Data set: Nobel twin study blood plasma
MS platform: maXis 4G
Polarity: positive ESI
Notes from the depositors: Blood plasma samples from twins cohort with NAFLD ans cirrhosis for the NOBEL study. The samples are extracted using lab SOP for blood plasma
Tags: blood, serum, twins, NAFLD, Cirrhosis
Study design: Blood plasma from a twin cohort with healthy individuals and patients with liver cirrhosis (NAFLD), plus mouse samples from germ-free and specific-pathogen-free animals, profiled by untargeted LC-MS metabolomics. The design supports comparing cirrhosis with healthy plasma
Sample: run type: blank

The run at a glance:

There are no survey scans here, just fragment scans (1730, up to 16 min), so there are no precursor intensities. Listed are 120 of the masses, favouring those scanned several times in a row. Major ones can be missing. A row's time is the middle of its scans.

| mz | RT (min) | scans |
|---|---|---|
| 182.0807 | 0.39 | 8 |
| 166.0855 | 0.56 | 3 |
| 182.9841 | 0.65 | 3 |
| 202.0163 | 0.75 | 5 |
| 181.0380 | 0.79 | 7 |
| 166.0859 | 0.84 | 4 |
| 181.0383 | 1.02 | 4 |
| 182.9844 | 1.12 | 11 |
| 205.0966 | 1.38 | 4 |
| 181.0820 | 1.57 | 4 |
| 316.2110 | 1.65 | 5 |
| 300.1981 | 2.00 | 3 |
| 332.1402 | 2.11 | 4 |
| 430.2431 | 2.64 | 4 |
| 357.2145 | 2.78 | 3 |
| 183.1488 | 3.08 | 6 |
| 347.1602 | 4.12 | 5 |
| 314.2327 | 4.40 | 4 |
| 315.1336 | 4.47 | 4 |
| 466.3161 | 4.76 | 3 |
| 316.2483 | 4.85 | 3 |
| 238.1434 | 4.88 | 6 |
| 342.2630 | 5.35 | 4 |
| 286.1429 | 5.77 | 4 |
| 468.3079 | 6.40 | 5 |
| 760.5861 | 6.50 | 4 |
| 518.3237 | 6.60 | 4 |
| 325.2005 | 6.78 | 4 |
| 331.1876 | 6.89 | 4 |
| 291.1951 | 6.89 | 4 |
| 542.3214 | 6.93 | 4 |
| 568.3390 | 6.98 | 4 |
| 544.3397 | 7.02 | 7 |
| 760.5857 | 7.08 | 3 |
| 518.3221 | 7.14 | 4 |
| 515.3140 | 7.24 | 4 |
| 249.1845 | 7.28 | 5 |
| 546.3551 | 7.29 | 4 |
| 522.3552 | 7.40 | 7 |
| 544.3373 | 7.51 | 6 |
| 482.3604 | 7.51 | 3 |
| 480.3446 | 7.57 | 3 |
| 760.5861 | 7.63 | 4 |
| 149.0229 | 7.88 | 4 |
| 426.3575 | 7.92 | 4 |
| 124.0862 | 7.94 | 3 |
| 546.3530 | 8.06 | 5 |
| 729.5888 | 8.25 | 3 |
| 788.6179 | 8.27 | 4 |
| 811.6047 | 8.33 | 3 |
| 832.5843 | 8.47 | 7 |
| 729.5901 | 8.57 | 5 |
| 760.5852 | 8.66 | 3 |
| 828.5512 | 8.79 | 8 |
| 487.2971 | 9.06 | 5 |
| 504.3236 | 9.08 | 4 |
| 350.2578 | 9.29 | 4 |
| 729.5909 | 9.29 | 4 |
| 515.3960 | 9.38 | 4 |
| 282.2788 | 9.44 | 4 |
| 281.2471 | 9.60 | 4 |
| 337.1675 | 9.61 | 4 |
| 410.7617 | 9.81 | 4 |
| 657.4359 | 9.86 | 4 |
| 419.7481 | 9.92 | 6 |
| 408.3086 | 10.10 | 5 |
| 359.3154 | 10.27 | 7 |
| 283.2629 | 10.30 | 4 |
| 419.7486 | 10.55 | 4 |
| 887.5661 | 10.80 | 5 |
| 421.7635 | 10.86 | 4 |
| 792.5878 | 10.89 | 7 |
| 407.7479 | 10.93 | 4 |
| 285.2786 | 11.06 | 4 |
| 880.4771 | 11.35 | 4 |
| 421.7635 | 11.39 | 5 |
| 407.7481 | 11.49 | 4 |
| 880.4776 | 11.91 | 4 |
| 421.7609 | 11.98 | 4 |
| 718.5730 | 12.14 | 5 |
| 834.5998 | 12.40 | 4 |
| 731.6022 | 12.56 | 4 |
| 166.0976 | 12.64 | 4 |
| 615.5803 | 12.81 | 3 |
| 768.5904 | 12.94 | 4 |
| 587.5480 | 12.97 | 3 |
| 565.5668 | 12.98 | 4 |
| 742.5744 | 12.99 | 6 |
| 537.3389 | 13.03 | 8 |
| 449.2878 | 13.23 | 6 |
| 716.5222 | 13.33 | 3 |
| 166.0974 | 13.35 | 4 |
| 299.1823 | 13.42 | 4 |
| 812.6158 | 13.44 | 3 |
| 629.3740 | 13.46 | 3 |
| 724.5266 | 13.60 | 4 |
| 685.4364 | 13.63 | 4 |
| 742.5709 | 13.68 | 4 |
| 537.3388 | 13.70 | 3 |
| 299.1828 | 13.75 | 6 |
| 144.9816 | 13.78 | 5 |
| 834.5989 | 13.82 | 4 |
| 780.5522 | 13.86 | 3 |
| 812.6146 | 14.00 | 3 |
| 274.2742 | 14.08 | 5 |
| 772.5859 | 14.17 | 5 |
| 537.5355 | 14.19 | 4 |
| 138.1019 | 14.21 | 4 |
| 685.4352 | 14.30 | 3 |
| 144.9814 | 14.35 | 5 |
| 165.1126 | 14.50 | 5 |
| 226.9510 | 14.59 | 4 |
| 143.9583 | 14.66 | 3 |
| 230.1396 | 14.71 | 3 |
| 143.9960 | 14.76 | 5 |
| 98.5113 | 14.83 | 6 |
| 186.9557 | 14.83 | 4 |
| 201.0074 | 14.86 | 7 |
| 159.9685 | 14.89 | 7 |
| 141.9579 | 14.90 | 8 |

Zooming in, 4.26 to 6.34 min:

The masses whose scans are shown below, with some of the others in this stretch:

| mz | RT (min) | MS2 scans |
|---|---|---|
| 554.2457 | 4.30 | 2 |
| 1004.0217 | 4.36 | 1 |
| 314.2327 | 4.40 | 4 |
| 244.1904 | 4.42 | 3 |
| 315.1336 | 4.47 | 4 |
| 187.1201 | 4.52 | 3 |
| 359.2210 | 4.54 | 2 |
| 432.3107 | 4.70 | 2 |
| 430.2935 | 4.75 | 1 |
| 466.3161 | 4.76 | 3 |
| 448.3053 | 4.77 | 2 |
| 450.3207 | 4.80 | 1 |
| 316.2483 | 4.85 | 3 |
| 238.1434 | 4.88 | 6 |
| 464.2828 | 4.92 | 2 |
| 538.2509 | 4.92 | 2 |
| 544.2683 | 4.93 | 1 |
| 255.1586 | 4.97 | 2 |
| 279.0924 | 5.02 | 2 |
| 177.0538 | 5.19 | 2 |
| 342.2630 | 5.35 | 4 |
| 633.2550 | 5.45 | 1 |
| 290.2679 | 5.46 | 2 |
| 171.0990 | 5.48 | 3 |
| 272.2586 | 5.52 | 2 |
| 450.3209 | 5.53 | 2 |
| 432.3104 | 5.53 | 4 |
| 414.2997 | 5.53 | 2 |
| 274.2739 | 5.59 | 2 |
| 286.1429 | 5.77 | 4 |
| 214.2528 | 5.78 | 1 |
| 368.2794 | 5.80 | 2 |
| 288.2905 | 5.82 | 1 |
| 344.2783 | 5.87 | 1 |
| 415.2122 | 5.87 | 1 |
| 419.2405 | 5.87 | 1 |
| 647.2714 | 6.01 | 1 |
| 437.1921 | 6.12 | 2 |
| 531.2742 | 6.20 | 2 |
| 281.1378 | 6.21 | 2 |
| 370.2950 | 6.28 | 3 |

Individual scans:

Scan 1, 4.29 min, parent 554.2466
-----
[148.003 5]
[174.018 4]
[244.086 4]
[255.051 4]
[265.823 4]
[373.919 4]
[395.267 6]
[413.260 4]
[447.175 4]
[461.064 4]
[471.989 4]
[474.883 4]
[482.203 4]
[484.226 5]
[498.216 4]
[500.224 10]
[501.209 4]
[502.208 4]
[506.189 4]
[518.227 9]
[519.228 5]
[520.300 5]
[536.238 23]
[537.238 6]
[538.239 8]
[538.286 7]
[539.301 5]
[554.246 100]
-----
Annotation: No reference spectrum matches. Tentative formulas, best first: C27H37N3NaO8+, score 0.08.

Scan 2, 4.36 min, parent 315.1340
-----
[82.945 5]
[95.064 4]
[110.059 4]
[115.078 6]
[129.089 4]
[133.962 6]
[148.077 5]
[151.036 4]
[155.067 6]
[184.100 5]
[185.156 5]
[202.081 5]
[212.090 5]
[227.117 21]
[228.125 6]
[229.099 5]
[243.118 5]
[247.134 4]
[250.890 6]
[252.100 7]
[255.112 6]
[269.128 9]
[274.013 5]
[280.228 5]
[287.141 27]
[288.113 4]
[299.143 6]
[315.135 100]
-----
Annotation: Likely formula C17H18N2O4 ([M+H]+, ion C17H19N2O4+).

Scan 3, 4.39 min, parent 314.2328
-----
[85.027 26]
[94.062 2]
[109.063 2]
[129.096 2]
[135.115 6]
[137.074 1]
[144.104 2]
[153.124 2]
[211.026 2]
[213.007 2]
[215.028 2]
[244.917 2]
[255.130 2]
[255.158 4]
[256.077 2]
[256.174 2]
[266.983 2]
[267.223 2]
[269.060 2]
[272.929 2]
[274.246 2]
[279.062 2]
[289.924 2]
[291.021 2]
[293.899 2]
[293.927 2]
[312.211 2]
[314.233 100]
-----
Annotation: The ion is C17H32NO4+. Confidence 0.99.
Peaks: 314.233 C17H32NO4+ (precursor); 255.158 C14H23O4+ (loss of C3H9N); 135.115 C10H15+; 85.027 C4H5O2+

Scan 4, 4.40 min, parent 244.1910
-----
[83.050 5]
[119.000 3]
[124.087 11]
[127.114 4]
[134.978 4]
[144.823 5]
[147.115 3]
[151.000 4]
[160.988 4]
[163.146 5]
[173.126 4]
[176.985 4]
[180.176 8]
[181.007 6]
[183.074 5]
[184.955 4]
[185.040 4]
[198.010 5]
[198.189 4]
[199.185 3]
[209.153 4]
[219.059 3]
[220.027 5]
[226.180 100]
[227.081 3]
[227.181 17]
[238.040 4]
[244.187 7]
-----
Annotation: Likely formula C13H25NO3 ([M+H]+, ion C13H26NO3+). A better scan would help confirm this. Confidence 0.78.
Peaks: 244.187 C13H26NO3+ (precursor); 226.180 C13H24NO2+ (loss of H2O); 163.146 C12H19+

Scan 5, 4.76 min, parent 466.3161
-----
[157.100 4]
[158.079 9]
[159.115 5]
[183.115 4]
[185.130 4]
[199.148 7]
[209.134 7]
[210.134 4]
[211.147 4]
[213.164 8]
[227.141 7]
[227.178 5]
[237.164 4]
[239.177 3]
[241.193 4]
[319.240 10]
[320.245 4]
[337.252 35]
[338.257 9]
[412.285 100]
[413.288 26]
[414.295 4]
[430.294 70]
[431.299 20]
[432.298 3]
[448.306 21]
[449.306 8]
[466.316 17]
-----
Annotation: Neutral formula C26H43NO6 ([M+H]+); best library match glycocholic acid, SMILES CC(CCC(=O)NCC(=O)O)C1CCC2C3C(O)CC4CC(O)CCC4(C)C3CC(O)C12C. Stereochemistry is not determined.
Peaks: 466.316 C26H44NO6+ (precursor); 448.306 C26H42NO5+ (loss of H2O); 430.294 C26H40NO4+ (loss of 2 H2O); 412.285 C26H38NO3+ (loss of 3 H2O); 337.252 C24H33O+; 319.240 C24H31+; 241.193 C18H25+; 239.177 C18H23+; 227.178 C17H23+; 227.141 C16H19O+; 211.147 C16H19+; 199.148 C15H19+; 183.115 C14H15+; 159.115 C12H15+; 157.100 C12H13+

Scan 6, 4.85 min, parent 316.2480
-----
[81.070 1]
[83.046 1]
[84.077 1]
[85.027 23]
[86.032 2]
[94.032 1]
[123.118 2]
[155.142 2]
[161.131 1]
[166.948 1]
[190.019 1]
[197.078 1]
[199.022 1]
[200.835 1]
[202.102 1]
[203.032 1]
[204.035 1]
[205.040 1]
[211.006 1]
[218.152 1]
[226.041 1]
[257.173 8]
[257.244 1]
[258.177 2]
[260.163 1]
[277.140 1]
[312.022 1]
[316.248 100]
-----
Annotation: Lipid: CAR 10:0 (C17H33NO4, [M+H]+).
Peaks: 316.248 C17H34NO4+ (precursor); 257.173 C14H25O4+ (loss of C3H9N); 218.152 C14H20NO+; 155.142 C10H19O+; 85.027 C4H5O2+

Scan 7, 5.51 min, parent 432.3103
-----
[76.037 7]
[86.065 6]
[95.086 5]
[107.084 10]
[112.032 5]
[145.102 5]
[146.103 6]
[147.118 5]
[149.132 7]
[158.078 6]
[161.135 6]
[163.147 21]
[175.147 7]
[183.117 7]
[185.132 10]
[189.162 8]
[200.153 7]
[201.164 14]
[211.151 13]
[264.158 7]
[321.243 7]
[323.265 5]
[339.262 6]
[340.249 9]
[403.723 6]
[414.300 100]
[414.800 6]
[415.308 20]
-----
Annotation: Glycoursodeoxycholic acid, CC(CCC(=O)NCC(=O)O)C1CCC2C3C(O)CC4CC(O)CCC4(C)C3CCC12C or a close isomer (C26H43NO5, [M+H-H2O]+). Confidence 0.93. Class: Steroids and steroid derivatives.
Possible structures for C26H43NO5 [M+H-H2O]+ (probability): 0.17 Glycoursodeoxycholic acid, CC(CCC(=O)NCC(=O)O)C1CCC2C3C(O)CC4CC(O)CCC4(C)C3CCC12C; 0.11 glycodeoxycholic acid, CC(CCC(=O)NCC(=O)O)C1CCC2C3CCC4CC(O)CCC4(C)C3CC(O)C12C; 0.05 Glycohyodeoxycholic acid, CC(CCC(=O)NCC(=O)O)C1CCC2C3CC(O)C4CC(O)CCC4(C)C3CCC12C; 0.67 something else
Peaks: 415.308 C26H41NO3+•; 414.300 C26H40NO3+ (loss of H2O); 340.249 C19H34NO4+ (loss of C7H8); 264.158 C15H22NO3+; 189.162 C14H21+; 185.132 C14H17+; 183.117 C14H15+; 175.147 C13H19+; 163.147 C12H19+; 149.132 C11H17+

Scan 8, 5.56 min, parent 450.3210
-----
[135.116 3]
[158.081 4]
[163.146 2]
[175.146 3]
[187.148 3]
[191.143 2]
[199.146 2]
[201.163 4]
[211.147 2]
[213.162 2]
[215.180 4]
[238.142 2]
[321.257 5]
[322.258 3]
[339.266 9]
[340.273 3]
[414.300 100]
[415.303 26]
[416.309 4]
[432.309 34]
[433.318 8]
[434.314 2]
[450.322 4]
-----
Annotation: Comes out with scan 7, and the two masses fit one molecule, C26H43NO5, as [M+H-H2O]+ there and [M+H]+ here. Putatively Glycoursodeoxycholic acid (C26H43NO5, [M+H]+): CC(CCC(=O)NCC(=O)O)C1CCC2C3C(O)CC4CC(O)CCC4(C)C3CCC12C. Compound class: Steroids and steroid derivatives.
Peaks: 450.322 C26H44NO5+ (precursor); 432.309 C26H42NO4+ (loss of H2O); 414.300 C26H40NO3+ (loss of 2 H2O); 339.266 C24H35O+; 322.258 C16H36NO5+; 321.257 C24H33+; 238.142 C13H20NO3+; 213.162 C16H21+; 211.147 C16H19+; 201.163 C15H21+; 199.146 C15H19+; 191.143 C13H19O+; 187.148 C14H19+; 175.146 C13H19+; 158.081 C7H12NO3+ (piece *C(C)CCC(=O)NCC(=O)O); 135.116 C10H15+

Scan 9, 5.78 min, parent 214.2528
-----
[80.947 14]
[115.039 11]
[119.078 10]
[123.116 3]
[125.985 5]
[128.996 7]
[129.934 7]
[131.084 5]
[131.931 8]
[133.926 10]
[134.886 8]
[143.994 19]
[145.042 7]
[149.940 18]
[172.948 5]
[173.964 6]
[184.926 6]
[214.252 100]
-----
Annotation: Tentative composition C14H32N+.

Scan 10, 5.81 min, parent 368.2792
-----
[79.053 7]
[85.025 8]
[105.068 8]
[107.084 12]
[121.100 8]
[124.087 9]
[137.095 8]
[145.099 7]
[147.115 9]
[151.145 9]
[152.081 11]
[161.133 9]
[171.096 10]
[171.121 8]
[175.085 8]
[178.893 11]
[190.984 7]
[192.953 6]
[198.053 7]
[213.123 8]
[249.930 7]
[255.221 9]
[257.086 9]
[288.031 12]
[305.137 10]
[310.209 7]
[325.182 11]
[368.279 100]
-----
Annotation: Tentative composition C21H38NO4+.

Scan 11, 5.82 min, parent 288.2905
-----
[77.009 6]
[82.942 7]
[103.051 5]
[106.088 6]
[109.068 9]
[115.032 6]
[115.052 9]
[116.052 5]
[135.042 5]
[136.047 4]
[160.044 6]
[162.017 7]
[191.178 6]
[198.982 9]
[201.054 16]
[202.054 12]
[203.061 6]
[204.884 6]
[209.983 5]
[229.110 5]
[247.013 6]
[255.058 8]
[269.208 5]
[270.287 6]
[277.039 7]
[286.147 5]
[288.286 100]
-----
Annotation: Tentative composition C17H38NO2+. A better scan would help confirm this.

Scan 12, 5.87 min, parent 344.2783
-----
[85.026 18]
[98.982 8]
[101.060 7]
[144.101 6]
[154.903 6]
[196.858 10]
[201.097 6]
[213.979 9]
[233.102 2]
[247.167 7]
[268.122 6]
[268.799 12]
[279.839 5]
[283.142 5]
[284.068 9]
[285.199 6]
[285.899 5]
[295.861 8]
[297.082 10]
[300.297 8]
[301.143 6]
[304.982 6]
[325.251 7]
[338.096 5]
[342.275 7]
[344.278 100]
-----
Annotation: Tentative composition C19H38NO4+.

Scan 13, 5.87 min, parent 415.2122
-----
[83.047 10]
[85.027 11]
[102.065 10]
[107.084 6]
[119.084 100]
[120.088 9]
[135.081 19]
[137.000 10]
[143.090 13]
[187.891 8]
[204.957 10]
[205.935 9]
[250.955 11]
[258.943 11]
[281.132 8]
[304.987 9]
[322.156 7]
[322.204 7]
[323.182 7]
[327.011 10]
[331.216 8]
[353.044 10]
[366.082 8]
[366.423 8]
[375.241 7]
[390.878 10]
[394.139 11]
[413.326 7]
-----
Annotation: Likely formula C24H30O6 ([M+H]+, ion C24H31O6+). Confidence 0.71.
Peaks: 323.182 C18H27O5+ (loss of C6H4O); 281.132 C22H17+; 135.081 C9H11O+; 119.084 C9H11+; 107.084 C8H11+

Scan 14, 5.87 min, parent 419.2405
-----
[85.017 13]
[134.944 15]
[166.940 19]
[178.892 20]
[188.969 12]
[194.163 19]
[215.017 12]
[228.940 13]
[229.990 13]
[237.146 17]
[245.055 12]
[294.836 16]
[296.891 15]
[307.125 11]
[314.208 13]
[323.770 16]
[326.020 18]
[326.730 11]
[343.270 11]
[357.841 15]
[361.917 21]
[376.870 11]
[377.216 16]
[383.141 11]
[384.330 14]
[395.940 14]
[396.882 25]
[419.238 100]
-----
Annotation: The ion is C22H36NaO6+. This ion alone may not settle the call. Much of the strong signal is not assigned to this ion.

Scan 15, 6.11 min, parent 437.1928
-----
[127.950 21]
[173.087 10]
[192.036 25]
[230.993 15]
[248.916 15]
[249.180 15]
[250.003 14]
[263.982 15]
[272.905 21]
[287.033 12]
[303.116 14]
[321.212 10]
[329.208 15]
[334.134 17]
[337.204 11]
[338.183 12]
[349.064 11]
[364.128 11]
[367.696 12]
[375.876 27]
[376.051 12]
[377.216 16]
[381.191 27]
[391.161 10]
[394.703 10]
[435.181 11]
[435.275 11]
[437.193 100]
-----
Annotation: Tentative composition C24H30NaO6+. A better scan would help confirm this. Much of the strong signal is not assigned to this ion.

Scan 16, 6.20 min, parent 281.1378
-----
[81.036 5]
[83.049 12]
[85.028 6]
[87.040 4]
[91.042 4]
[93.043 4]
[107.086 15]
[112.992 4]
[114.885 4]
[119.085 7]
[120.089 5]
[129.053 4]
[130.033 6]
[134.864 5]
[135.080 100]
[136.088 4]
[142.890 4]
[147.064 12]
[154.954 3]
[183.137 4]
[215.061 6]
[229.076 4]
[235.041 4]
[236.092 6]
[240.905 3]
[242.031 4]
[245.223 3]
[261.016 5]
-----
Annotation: Likely formula C15H20O5 ([M+H]+, ion C15H21O5+). Confidence 0.81.
Peaks: 183.137 C11H19O2+ (loss of C4H2O3); 147.064 C6H11O4+; 135.080 C9H11O+; 119.085 C9H11+; 107.086 C8H11+; 85.028 C4H5O2+; 83.049 C5H7O+

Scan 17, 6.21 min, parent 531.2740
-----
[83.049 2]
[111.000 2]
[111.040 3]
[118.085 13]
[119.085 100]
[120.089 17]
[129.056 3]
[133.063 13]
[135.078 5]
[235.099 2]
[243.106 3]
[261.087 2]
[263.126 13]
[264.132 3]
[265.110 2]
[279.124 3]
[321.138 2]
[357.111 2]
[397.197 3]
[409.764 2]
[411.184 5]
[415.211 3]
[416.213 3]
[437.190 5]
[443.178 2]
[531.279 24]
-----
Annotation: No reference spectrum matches. Formula: undetermined. Low-mass fragments fit 119.085 C9H11+, 118.085 C5H12NO2+.

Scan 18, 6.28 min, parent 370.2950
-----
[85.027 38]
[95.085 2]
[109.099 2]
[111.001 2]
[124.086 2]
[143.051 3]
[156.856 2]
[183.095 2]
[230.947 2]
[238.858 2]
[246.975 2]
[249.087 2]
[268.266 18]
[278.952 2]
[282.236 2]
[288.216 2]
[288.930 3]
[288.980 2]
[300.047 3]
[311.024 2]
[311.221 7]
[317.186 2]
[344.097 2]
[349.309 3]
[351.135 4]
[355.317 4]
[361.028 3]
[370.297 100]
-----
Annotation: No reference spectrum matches. Formula: undetermined. Losses from the precursor: C3H9N to 311.221. Low-mass fragments fit 124.086 C6H10N3+, 95.085 C7H11+, 85.027 C4H5O2+.

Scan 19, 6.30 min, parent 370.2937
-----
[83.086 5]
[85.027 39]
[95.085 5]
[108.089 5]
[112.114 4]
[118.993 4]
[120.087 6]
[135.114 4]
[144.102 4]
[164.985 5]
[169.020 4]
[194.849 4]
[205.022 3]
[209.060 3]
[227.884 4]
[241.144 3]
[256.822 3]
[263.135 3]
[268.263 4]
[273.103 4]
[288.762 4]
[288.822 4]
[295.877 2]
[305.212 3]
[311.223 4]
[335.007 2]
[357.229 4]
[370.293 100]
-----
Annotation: [M+H]+ of CAR 14:1, C21H39NO4 (rule-based lipid annotation).
Peaks: 370.293 C21H40NO4+ (precursor); 268.263 C17H34NO+; 241.144 C13H21O4+; 144.102 C7H14NO2+; 95.085 C7H11+; 85.027 C4H5O2+

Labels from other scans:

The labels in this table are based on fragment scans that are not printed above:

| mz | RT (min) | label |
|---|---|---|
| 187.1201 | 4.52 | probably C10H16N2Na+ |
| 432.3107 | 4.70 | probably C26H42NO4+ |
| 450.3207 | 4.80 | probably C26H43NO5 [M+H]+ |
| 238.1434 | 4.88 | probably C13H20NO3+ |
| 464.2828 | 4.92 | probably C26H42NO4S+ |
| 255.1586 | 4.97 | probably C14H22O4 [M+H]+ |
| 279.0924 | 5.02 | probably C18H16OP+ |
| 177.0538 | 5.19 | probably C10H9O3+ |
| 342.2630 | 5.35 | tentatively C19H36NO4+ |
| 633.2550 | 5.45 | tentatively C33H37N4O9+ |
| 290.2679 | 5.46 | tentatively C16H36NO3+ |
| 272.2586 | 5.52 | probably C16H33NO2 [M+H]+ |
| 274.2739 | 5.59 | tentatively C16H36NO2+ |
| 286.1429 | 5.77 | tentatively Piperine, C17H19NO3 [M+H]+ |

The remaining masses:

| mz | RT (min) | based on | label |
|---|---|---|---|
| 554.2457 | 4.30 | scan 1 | unknown |
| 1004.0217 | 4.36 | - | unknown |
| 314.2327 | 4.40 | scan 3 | C17H32NO4+ |
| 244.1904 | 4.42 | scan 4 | probably C13H25NO3 [M+H]+ |
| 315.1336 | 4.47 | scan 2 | probably C17H18N2O4 [M+H]+ |
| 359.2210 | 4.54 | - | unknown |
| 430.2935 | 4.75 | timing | probably [M+H-2H2O]+ of the molecule that gives 466.3161 (putatively glycocholic acid) |
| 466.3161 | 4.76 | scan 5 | putatively glycocholic acid, C26H43NO6 [M+H]+ |
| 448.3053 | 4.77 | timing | probably [M+H-H2O]+ of the molecule that gives 466.3161 (putatively glycocholic acid) |
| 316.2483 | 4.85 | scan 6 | CAR 10:0, C17H33NO4 [M+H]+ |
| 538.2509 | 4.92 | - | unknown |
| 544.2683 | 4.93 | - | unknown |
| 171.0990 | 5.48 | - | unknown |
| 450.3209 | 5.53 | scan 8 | putatively Glycoursodeoxycholic acid, C26H43NO5 [M+H]+ |
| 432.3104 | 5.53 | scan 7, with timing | probably [M+H-H2O]+ of the molecule that gives 450.3209 (putatively Glycoursodeoxycholic acid) |
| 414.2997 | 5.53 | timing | probably [M+H-2H2O]+ of the molecule that gives 450.3209 (putatively Glycoursodeoxycholic acid) |
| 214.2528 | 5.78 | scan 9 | tentatively C14H32N+ |
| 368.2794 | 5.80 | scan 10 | tentatively C21H38NO4+ |
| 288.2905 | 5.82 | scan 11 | tentatively C17H38NO2+ |
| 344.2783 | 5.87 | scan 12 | tentatively C19H38NO4+ |
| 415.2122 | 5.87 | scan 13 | probably C24H30O6 [M+H]+ |
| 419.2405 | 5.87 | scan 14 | probably C22H36NaO6+ (the spectrum may be mixed) |
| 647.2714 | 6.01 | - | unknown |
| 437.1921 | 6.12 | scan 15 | tentatively C24H30NaO6+ (the spectrum may be mixed) |
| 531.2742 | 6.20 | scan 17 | unknown |
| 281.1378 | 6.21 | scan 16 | probably C15H20O5 [M+H]+ |
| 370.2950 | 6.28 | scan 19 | CAR 14:1, C21H39NO4 [M+H]+ |

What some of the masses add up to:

- At 4.76 min, 3 masses probably come from one molecule, putatively glycocholic acid (C26H43NO6): 466.3161 [M+H]+, 448.3053 [M+H-H2O]+ and 430.2935 [M+H-2H2O]+.
- At 5.53 min, 3 masses probably come from one molecule, putatively Glycoursodeoxycholic acid (C26H43NO5): 450.3209 [M+H]+, 432.3104 [M+H-H2O]+ and 414.2997 [M+H-2H2O]+.